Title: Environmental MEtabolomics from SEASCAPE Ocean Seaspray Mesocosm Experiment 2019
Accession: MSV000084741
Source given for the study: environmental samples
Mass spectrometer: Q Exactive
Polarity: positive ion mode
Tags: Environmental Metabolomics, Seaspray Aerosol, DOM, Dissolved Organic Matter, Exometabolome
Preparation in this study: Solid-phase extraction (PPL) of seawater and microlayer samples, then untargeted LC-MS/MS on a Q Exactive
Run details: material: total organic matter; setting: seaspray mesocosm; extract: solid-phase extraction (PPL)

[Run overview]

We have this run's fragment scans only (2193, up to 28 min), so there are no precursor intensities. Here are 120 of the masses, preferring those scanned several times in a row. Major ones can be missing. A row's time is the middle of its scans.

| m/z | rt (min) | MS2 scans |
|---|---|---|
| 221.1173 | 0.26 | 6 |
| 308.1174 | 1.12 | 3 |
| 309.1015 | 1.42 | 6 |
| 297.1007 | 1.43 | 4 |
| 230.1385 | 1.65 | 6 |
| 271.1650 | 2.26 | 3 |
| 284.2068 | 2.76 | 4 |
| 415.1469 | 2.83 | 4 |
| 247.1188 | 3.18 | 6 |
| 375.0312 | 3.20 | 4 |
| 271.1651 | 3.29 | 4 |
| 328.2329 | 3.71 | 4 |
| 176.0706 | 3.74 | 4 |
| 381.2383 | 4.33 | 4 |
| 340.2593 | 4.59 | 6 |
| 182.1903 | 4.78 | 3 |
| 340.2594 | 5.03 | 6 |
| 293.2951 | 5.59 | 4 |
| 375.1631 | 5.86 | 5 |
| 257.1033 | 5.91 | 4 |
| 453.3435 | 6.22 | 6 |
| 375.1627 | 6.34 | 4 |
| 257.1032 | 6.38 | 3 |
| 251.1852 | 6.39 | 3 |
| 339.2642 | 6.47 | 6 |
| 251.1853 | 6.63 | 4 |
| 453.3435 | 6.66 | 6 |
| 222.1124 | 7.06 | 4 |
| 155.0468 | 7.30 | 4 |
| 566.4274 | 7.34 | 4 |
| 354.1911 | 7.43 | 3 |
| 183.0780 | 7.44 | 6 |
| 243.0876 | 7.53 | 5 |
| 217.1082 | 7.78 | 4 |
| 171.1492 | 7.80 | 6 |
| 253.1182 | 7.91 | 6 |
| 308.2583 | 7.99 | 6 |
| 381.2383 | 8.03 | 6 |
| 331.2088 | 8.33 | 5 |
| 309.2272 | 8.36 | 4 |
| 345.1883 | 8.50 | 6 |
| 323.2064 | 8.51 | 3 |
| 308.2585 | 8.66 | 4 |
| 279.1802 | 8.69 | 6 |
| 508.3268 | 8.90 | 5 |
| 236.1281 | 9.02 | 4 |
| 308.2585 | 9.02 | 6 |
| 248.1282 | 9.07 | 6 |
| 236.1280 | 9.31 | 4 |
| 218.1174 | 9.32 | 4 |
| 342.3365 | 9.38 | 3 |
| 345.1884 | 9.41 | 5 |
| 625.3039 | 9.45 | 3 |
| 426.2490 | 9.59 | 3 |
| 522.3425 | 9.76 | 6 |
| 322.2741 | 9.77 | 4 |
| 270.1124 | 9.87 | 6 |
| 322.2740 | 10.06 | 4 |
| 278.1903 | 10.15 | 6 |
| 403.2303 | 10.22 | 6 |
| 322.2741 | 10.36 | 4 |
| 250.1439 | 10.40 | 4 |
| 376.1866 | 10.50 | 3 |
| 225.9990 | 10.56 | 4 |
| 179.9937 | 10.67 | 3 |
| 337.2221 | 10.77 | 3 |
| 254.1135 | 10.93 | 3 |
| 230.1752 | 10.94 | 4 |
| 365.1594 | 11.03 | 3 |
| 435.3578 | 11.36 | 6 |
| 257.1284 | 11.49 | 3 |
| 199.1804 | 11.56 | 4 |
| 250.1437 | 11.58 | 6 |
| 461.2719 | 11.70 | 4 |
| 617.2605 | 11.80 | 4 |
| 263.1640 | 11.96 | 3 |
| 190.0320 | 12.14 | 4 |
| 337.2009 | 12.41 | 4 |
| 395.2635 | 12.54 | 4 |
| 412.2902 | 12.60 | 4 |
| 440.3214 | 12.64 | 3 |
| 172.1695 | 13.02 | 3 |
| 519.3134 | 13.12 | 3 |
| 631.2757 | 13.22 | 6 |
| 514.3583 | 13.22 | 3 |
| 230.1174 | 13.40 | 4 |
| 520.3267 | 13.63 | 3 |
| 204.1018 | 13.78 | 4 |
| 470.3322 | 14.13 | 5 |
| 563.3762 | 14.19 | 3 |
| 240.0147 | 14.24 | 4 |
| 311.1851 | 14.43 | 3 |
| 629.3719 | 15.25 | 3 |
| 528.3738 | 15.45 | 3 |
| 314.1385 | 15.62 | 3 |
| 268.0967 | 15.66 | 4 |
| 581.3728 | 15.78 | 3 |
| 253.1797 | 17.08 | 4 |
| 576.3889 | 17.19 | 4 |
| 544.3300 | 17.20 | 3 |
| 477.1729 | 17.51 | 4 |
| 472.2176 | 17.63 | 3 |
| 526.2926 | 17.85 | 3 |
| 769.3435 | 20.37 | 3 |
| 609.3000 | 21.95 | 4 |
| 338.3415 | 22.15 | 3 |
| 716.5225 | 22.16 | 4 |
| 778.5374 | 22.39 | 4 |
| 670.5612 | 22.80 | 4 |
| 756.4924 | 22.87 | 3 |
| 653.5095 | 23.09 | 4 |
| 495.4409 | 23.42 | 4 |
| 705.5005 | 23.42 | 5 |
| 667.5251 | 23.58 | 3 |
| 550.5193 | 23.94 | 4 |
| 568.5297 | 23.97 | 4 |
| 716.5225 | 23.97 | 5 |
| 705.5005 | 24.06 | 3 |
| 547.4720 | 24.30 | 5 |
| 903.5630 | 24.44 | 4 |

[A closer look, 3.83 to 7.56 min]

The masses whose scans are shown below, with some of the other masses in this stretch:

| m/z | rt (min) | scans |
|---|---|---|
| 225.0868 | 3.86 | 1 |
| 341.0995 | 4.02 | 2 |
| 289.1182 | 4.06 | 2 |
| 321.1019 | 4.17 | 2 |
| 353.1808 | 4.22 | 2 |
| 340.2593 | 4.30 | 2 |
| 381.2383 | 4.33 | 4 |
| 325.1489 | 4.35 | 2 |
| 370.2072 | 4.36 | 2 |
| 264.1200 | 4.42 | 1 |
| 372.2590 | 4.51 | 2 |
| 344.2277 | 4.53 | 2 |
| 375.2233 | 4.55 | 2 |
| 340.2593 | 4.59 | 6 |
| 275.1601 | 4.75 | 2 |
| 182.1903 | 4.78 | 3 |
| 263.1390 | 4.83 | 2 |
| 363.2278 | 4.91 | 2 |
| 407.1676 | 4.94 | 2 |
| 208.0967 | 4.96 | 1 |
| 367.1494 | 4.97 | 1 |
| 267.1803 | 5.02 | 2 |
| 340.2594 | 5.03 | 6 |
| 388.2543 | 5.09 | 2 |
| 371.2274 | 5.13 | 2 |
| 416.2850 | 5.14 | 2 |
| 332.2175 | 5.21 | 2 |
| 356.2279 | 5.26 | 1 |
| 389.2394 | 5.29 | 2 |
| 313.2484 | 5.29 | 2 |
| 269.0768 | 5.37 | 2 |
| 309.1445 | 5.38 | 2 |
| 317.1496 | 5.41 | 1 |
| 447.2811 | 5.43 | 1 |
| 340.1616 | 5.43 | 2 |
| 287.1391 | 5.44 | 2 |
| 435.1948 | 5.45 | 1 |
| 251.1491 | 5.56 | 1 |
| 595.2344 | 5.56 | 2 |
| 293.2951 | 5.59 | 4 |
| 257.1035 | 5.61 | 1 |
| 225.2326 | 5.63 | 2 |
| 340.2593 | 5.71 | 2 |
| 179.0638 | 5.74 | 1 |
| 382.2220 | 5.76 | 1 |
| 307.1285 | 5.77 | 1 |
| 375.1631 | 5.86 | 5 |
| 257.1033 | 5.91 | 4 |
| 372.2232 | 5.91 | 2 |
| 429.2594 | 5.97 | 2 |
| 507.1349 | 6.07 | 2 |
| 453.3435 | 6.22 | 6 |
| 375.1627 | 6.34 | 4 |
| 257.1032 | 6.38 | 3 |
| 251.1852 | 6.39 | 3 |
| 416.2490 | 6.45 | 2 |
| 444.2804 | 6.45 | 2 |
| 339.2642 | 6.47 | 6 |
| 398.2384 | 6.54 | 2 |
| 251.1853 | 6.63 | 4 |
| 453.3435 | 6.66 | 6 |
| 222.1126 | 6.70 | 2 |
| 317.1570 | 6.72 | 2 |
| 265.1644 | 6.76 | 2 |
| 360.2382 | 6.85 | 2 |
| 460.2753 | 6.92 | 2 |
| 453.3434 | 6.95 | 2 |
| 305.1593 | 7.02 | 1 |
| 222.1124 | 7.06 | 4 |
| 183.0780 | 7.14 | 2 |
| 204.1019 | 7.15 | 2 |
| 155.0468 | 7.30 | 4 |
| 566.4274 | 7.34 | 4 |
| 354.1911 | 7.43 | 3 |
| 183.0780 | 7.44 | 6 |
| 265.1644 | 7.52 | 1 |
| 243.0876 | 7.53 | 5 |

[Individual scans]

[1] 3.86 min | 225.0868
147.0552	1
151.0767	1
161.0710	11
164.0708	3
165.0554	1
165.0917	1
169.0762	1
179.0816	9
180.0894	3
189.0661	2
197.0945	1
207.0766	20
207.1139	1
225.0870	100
Ion C10H13N2O4+, likely [M+H]+ of C10H12N2O4; structure open.
Peaks:
- 225.0870 C10H13N2O4+ precursor
- 207.0766 C10H11N2O3+
- 189.0661 C10H9N2O2+
- 180.0894 C9H12N2O2+•
- 179.0816 C9H11N2O2+
- 165.0554 C9H9O3+
- 164.0708 C9H10NO2+
- 161.0710 C9H9N2O+
- 147.0552 C8H7N2O+

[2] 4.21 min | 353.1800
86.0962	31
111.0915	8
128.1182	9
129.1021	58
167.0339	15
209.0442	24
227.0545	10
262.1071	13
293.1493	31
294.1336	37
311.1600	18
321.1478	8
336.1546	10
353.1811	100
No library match. No confident formula. By mass alone: 129.1021 C6H13N2O+, 128.1182 C6H14N3+, 111.0915 C6H11N2+, 86.0962 C5H12N+. Often a marker: 86.0962 (leucine or isoleucine immonium); isomers are possible.

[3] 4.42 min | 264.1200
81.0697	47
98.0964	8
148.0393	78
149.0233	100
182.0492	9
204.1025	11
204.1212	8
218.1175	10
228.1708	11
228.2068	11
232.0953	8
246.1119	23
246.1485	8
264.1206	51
Tentative composition C14H18NO4+.
Peaks:
- 264.1206 C14H18NO4+ precursor
- 246.1119 C14H16NO3+
- 218.1175 C13H16NO2+
- 204.1025 C12H14NO2+
- 149.0233 C8H5O3+
- 148.0393 C8H6NO2+
- 98.0964 C6H12N+
- 81.0697 C6H9+

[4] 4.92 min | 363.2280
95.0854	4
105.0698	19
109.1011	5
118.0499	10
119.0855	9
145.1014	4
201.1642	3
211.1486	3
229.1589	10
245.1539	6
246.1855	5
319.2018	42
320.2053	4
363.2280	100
Tentative composition C20H31N2O4+.
Peaks:
- 363.2280 C20H31N2O4+ precursor
- 319.2018 C18H27N2O3+
- 246.1855 C16H24NO+
- 245.1539 C16H21O2+
- 229.1589 C16H21O+
- 211.1486 C16H19+
- 201.1642 C15H21+
- 145.1014 C11H13+
- 119.0855 C9H11+
- 118.0499 C4H8NO3+
- 109.1011 C8H13+
- 105.0698 C8H9+
- 95.0854 C7H11+

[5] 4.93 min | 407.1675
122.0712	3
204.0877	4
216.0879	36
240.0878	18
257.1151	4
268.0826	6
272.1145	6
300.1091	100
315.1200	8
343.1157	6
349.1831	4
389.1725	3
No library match. No confident formula.

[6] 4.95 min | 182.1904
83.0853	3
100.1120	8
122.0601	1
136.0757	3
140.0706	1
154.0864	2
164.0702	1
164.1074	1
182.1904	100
The ion is C12H24N+.
Peaks:
- 182.1904 C12H24N+ precursor
- 100.1120 C6H14N+
- 83.0853 C6H11+

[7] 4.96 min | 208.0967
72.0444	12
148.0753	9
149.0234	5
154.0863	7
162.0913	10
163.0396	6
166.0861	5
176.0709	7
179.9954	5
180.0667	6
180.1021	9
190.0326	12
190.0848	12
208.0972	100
The ion is C11H14NO3+.
Peaks:
- 208.0972 C11H14NO3+ precursor
- 180.1021 C10H14NO2+
- 176.0709 C10H10NO2+
- 166.0861 C9H12NO2+
- 163.0396 C9H7O3+
- 162.0913 C10H12NO+
- 154.0863 C8H12NO2+
- 149.0234 C8H5O3+
- 148.0753 C9H10NO+
- 72.0444 C3H6NO+

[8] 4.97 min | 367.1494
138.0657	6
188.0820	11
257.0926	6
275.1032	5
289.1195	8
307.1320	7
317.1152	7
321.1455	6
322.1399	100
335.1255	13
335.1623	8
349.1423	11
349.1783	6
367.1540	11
Tentative composition C17H23N2O7+. This spectrum alone may not be enough to confirm it.

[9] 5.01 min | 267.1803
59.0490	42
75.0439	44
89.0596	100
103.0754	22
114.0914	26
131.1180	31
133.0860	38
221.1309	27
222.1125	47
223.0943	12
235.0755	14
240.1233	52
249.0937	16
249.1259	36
Tentative composition C12H27O6+. A better scan would help confirm this.

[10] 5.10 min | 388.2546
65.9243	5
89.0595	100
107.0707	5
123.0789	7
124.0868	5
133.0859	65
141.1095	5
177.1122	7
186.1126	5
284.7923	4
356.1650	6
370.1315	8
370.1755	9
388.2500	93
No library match. No confident formula. By mass alone: 133.0859 C6H13O3+, 89.0595 C4H9O2+. Often a marker: 133.0859 (polyethylene glycol unit), 89.0595 (polyethylene glycol unit); isomers are possible.

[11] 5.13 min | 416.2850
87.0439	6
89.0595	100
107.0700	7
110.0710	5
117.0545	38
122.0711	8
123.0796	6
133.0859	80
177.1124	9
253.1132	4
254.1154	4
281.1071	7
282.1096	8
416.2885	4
Ion C18H42NO9+, likely [M+NH4]+ of C18H38O9; structure open. Class: Organooxygen compounds.
Peaks:
- 416.2885 C18H42NO9+ precursor
- 177.1124 C8H17O4+
- 133.0859 C6H13O3+
- 123.0796 C8H11O+
- 117.0545 C5H9O3+
- 107.0700 C4H11O3+
- 89.0595 C4H9O2+
- 87.0439 C4H7O2+
Possible structures for C18H38O9 [M+NH4]+ (probability):
- 0.22 3,6,9,12,15,18,21,24-octaoxahexacosan-1-ol, CCOCCOCCOCCOCCOCCOCCOCCOCCO
- 0.11 OCCOCCOCCOCCCCOCCOCCOCCOCCO
- 0.67 not listed

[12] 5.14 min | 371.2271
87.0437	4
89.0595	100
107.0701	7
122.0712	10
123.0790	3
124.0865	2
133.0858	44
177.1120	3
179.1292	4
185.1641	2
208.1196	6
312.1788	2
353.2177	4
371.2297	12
Likely Octaethylene glycol, OCCOCCOCCOCCOCCOCCOCCOCCO (C16H34O9, [M+H]+).
Peaks:
- 371.2297 C16H35O9+ precursor
- 353.2177 C16H33O8+
- 133.0858 C6H13O3+
- 107.0701 C4H11O3+
- 89.0595 C4H9O2+
- 87.0437 C4H7O2+
Possible structures for C16H34O9 [M+H]+ (probability):
- 0.75 Octaethylene glycol, OCCOCCOCCOCCOCCOCCOCCOCCO
- 0.25 not listed

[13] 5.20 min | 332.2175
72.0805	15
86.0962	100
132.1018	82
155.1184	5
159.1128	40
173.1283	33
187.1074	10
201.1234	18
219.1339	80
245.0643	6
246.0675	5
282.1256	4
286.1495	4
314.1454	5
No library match. Formula candidates: C15H30N3O5+ 0.39. By mass alone: 173.1283 C8H17N2O2+, 159.1128 C7H15N2O2+, 132.1018 C6H14NO2+, 86.0962 C5H12N+, 72.0805 C4H10N+. Often a marker: 86.0962 (leucine or isoleucine immonium); isomers are possible.

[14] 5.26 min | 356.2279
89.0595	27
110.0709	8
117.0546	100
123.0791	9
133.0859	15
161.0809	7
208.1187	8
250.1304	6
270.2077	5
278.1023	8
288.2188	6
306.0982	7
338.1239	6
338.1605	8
Ion C15H34NO8+, likely [M+NH4]+ of C15H30O8; structure open. A better scan would help confirm this.
Peaks:
- 208.1187 C8H18NO5+
- 161.0809 C7H13O4+
- 133.0859 C6H13O3+
- 117.0546 C5H9O3+
- 89.0595 C4H9O2+
Possible structures for C15H30O8 [M+NH4]+ (probability):
- 0.42 CCOCCOCCOCCOCCOCCOCC(=O)OC
- 0.58 not listed

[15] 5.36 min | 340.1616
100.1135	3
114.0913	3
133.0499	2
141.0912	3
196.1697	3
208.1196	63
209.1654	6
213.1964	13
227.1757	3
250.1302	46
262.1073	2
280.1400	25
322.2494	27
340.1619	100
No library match. No confident formula. Losses from the precursor: C2H4O2 to 280.1400, C5H8O4 to 208.1196. By mass alone: 141.0912 C8H13O2+, 114.0913 C6H12NO+.

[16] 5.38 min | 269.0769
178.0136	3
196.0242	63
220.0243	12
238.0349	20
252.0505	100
Tentative composition C11H13N2O6+.
Peaks:
- 252.0505 C11H10NO6+
- 238.0349 C10H8NO6+
- 220.0243 C10H6NO5+
- 196.0242 C8H6NO5+

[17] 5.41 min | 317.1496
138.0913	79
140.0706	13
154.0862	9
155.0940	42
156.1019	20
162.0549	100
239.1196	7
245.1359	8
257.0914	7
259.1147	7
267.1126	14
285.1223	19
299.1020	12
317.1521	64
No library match. Formula candidates: C17H21N2O4+ 0.95. The first would be C17H20N2O4 as [M+H]+. Assuming C17H21N2O4+: assigned ions: 285.1223 C16H17N2O3+, 267.1126 C16H15N2O2+, 257.0914 C14H13N2O3+, 162.0549 C9H8NO2+, 156.1019 C8H14NO2+, 154.0862 C8H12NO2+, 140.0706 C7H10NO2+, 138.0913 C8H12NO+. Losses from the precursor: CH4O to 285.1223.

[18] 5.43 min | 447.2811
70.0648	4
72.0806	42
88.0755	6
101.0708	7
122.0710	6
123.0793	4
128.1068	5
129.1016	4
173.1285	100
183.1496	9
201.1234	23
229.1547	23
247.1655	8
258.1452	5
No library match. Formula candidates: C20H39N4O7+ 0.37. By mass alone: 173.1285 C8H17N2O2+, 128.1068 C7H14NO+, 122.0710 C6H8N3+, 101.0708 C4H9N2O+, 88.0755 C4H10NO+, 72.0806 C4H10N+.

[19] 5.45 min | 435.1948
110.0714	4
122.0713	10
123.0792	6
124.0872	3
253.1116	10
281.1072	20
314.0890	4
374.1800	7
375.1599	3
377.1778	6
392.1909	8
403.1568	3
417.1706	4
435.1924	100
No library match. No confident formula. By mass alone: 124.0872 C6H10N3+, 122.0713 C6H8N3+, 110.0714 C5H8N3+. Often a marker: 110.0714 (histidine immonium); isomers are possible.

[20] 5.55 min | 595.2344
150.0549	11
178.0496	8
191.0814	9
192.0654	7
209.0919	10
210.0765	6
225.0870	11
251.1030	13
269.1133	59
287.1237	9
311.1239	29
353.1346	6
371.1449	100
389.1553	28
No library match. Formula candidates: C24H39N2O15+ 0.88. Assuming C24H39N2O15+: peaks explained: 389.1553 C16H25N2O9+, 371.1449 C16H23N2O8+, 353.1346 C16H21N2O7+, 311.1239 C14H19N2O6+, 287.1237 C12H19N2O6+, 269.1133 C12H17N2O5+, 251.1030 C12H15N2O4+, 225.0870 C10H13N2O4+, 210.0765 C10H12NO4+, 209.0919 C10H13N2O3+, 192.0654 C10H10NO3+, 191.0814 C10H11N2O2+, 178.0496 C9H8NO3+, 150.0549 C8H8NO2+.

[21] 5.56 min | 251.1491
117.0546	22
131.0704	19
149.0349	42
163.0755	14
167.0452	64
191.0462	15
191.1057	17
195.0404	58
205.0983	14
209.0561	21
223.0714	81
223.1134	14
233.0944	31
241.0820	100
The ion is C11H23O6+. A better scan would help confirm this. Some main peaks are unassigned, so the spectrum may be mixed.

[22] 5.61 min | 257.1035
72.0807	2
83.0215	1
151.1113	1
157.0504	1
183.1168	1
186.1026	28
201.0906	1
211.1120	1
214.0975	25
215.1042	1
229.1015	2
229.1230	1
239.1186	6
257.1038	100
Likely Lumiflavin, Cc1cc2nc3c(O)nc(=O)nc-3n(C)c2cc1C (C13H12N4O2, [M+H]+).
Peaks:
- 257.1038 C13H13N4O2+ precursor
- 214.0975 C12H12N3O+
- 186.1026 C11H12N3+
Possible structures for C13H12N4O2 [M+H]+ (probability):
- 0.79 Lumiflavin, Cc1cc2nc3c(O)nc(=O)nc-3n(C)c2cc1C
- 0.21 not listed

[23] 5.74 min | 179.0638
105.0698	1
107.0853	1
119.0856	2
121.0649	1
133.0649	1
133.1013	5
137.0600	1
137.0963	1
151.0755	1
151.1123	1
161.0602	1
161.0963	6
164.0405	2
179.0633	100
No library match. No confident formula. By mass alone: 119.0856 C9H11+, 105.0698 C8H9+.

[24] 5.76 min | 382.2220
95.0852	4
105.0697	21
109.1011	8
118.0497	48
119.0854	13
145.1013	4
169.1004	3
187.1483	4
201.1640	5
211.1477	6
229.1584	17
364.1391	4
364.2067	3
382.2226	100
Tentative composition C20H32NO6+.
Peaks:
- 382.2226 C20H32NO6+ precursor
- 229.1584 C16H21O+
- 201.1640 C15H21+
- 187.1483 C14H19+
- 169.1004 C13H13+
- 145.1013 C11H13+
- 119.0854 C9H11+
- 118.0497 C4H8NO3+
- 109.1011 C8H13+
- 105.0697 C8H9+
- 95.0852 C7H11+

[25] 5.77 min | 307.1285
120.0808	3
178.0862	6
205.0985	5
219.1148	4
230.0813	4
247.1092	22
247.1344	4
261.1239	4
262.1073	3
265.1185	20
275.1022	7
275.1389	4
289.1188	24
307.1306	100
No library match. No confident formula. Losses from the precursor: H2O to 289.1188, CH4O to 275.1022, C2H2O to 265.1185, C5H7NO3 to 178.0862. By mass alone: 120.0808 C8H10N+.

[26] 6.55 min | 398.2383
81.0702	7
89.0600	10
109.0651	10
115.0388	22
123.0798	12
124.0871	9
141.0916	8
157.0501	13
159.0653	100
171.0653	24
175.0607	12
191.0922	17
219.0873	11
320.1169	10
Ion C17H36NO9+, likely [M+NH4]+ of C17H32O9; structure open.
Peaks:
- 191.0922 C8H15O5+
- 175.0607 C7H11O5+
- 171.0653 C8H11O4+
- 159.0653 C7H11O4+
- 157.0501 C7H9O4+
- 141.0916 C8H13O2+
- 123.0798 C8H11O+
- 115.0388 C5H7O3+
- 109.0651 C7H9O+
- 89.0600 C4H9O2+
- 81.0702 C6H9+

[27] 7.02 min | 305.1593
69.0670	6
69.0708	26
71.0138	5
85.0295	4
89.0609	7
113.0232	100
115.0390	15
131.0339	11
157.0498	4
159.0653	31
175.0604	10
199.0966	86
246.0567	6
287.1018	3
Tentative composition C14H25O7+. Possibly formed in the source.
Peaks:
- 199.0966 C10H15O4+
- 175.0604 C7H11O5+
- 159.0653 C7H11O4+
- 131.0339 C5H7O4+
- 115.0390 C5H7O3+
- 113.0232 C5H5O3+

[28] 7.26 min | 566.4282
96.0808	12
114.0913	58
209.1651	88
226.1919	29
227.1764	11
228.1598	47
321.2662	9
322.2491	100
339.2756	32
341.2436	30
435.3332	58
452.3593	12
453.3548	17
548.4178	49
Tentative composition C30H56N5O5+.
Peaks:
- 548.4178 C30H54N5O4+
- 453.3548 C25H47N3O4+•
- 452.3593 C24H46N5O3+
- 435.3332 C24H43N4O3+
- 341.2436 C18H33N2O4+
- 339.2756 C18H35N4O2+
- 322.2491 C18H32N3O2+
- 228.1598 C12H22NO3+
- 226.1919 C12H24N3O+
- 209.1651 C12H21N2O+
- 114.0913 C6H12NO+
- 96.0808 C6H10N+
Possible structures for C30H55N5O5 [M+H]+ (probability):
- 0.11 O=C1CCCCCNC(=O)CCCCCNC(=O)CCCCCNC(=O)CCCCCNC(=O)CCCCCN1
- 0.07 N#CCCCCCNC(=O)CCCCCNC(=O)CCCCCNC(=O)CCCCCNC(=O)CCCCCO (in silico)
- 0.82 not listed

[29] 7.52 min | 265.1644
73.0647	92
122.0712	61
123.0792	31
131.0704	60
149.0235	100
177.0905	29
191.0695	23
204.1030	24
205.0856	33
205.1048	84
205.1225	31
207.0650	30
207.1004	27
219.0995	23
Tentative composition C12H25O6+. This spectrum alone may not be enough to confirm it.

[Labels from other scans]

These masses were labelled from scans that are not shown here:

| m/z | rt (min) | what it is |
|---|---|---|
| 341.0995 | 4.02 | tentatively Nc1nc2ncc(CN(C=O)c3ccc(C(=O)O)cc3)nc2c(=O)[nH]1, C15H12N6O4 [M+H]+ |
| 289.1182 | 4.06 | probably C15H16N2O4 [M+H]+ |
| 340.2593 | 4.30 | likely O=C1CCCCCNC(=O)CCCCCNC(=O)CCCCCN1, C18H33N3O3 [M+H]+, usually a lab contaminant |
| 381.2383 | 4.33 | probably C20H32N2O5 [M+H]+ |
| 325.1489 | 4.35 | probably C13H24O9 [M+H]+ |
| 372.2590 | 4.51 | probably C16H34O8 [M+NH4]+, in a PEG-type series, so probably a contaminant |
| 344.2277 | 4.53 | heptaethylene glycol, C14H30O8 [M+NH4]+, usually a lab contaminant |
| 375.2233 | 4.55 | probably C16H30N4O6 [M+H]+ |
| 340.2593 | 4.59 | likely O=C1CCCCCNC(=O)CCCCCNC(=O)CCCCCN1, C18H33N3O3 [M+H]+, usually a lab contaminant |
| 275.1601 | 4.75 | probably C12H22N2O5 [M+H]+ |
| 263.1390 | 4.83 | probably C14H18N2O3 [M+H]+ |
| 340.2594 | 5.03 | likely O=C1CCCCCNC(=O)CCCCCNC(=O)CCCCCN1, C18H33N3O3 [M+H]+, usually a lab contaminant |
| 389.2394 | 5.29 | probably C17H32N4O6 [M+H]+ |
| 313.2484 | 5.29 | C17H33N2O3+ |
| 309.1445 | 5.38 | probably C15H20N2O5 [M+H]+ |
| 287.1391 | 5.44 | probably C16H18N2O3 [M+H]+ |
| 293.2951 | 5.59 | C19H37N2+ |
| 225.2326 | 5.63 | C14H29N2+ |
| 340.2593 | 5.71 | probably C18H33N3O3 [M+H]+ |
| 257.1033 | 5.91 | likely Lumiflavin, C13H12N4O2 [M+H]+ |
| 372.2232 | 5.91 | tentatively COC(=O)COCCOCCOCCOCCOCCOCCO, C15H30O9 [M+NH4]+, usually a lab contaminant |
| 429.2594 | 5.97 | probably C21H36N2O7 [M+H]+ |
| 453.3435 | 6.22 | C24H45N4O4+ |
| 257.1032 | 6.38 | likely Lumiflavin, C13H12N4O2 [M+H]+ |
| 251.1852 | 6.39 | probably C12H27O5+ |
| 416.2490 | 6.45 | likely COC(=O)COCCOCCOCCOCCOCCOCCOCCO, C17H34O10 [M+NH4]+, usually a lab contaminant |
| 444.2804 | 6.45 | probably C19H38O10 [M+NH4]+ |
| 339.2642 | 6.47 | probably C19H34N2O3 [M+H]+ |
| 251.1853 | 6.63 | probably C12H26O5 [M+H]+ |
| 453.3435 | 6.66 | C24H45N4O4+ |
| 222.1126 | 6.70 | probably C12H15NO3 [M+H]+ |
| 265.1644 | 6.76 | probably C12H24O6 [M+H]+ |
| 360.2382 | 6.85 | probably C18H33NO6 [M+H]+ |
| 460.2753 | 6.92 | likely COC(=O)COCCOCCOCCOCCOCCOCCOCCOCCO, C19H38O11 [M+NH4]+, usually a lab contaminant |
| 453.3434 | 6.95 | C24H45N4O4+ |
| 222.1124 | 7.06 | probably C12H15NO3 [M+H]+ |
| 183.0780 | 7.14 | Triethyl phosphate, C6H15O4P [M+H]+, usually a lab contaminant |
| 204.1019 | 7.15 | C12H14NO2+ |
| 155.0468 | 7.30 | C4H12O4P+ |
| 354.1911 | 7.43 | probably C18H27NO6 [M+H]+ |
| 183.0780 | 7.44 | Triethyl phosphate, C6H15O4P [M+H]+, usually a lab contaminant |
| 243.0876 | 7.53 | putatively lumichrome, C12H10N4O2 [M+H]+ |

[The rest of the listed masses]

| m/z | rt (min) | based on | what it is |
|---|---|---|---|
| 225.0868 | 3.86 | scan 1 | probably C10H12N2O4 [M+H]+ |
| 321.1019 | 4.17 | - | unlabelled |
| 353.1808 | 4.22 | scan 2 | unlabelled |
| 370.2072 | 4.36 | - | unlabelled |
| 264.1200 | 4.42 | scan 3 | tentatively C14H18NO4+ |
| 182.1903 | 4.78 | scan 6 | C12H24N+ |
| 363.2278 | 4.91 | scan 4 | tentatively C20H31N2O4+ |
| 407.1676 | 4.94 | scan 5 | unlabelled |
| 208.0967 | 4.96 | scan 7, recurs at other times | C11H14NO3+ (perhaps background, or a peak's tail) |
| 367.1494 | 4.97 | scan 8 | tentatively C17H23N2O7+ |
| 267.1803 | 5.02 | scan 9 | tentatively C12H27O6+ |
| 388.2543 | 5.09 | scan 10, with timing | probably [M+NH4]+ of the molecule that gives 371.2274 (likely Octaethylene glycol), usually a lab contaminant |
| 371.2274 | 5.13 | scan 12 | likely Octaethylene glycol, C16H34O9 [M+H]+, usually a lab contaminant |
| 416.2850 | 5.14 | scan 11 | probably C18H38O9 [M+NH4]+, in a PEG-type series, so probably a contaminant |
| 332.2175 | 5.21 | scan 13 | unlabelled |
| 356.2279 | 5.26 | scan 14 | probably C15H30O8 [M+NH4]+ |
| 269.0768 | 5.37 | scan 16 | tentatively C11H13N2O6+ |
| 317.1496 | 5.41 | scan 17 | unlabelled |
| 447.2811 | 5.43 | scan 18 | unlabelled |
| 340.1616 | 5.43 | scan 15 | unlabelled |
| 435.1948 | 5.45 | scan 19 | unlabelled |
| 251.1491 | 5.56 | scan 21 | probably C11H23O6+ (the spectrum may be mixed) |
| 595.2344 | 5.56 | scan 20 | unlabelled |
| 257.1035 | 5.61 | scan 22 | likely Lumiflavin, C13H12N4O2 [M+H]+ |
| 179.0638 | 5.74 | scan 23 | unlabelled |
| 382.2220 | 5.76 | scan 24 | tentatively C20H32NO6+ |
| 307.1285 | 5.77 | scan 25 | unlabelled |
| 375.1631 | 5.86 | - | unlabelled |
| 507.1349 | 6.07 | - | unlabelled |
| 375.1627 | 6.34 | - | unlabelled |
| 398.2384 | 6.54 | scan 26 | probably C17H32O9 [M+NH4]+ |
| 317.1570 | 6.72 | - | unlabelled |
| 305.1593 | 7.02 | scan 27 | tentatively C14H25O7+ |
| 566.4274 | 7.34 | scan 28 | tentatively C30H56N5O5+ |
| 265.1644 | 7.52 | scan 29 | tentatively C12H25O6+ |

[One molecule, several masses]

- At 5.13 min, 2 masses probably come from one molecule, likely Octaethylene glycol (C16H34O9), usually a lab contaminant: 371.2274 [M+H]+ and 388.2543 [M+NH4]+.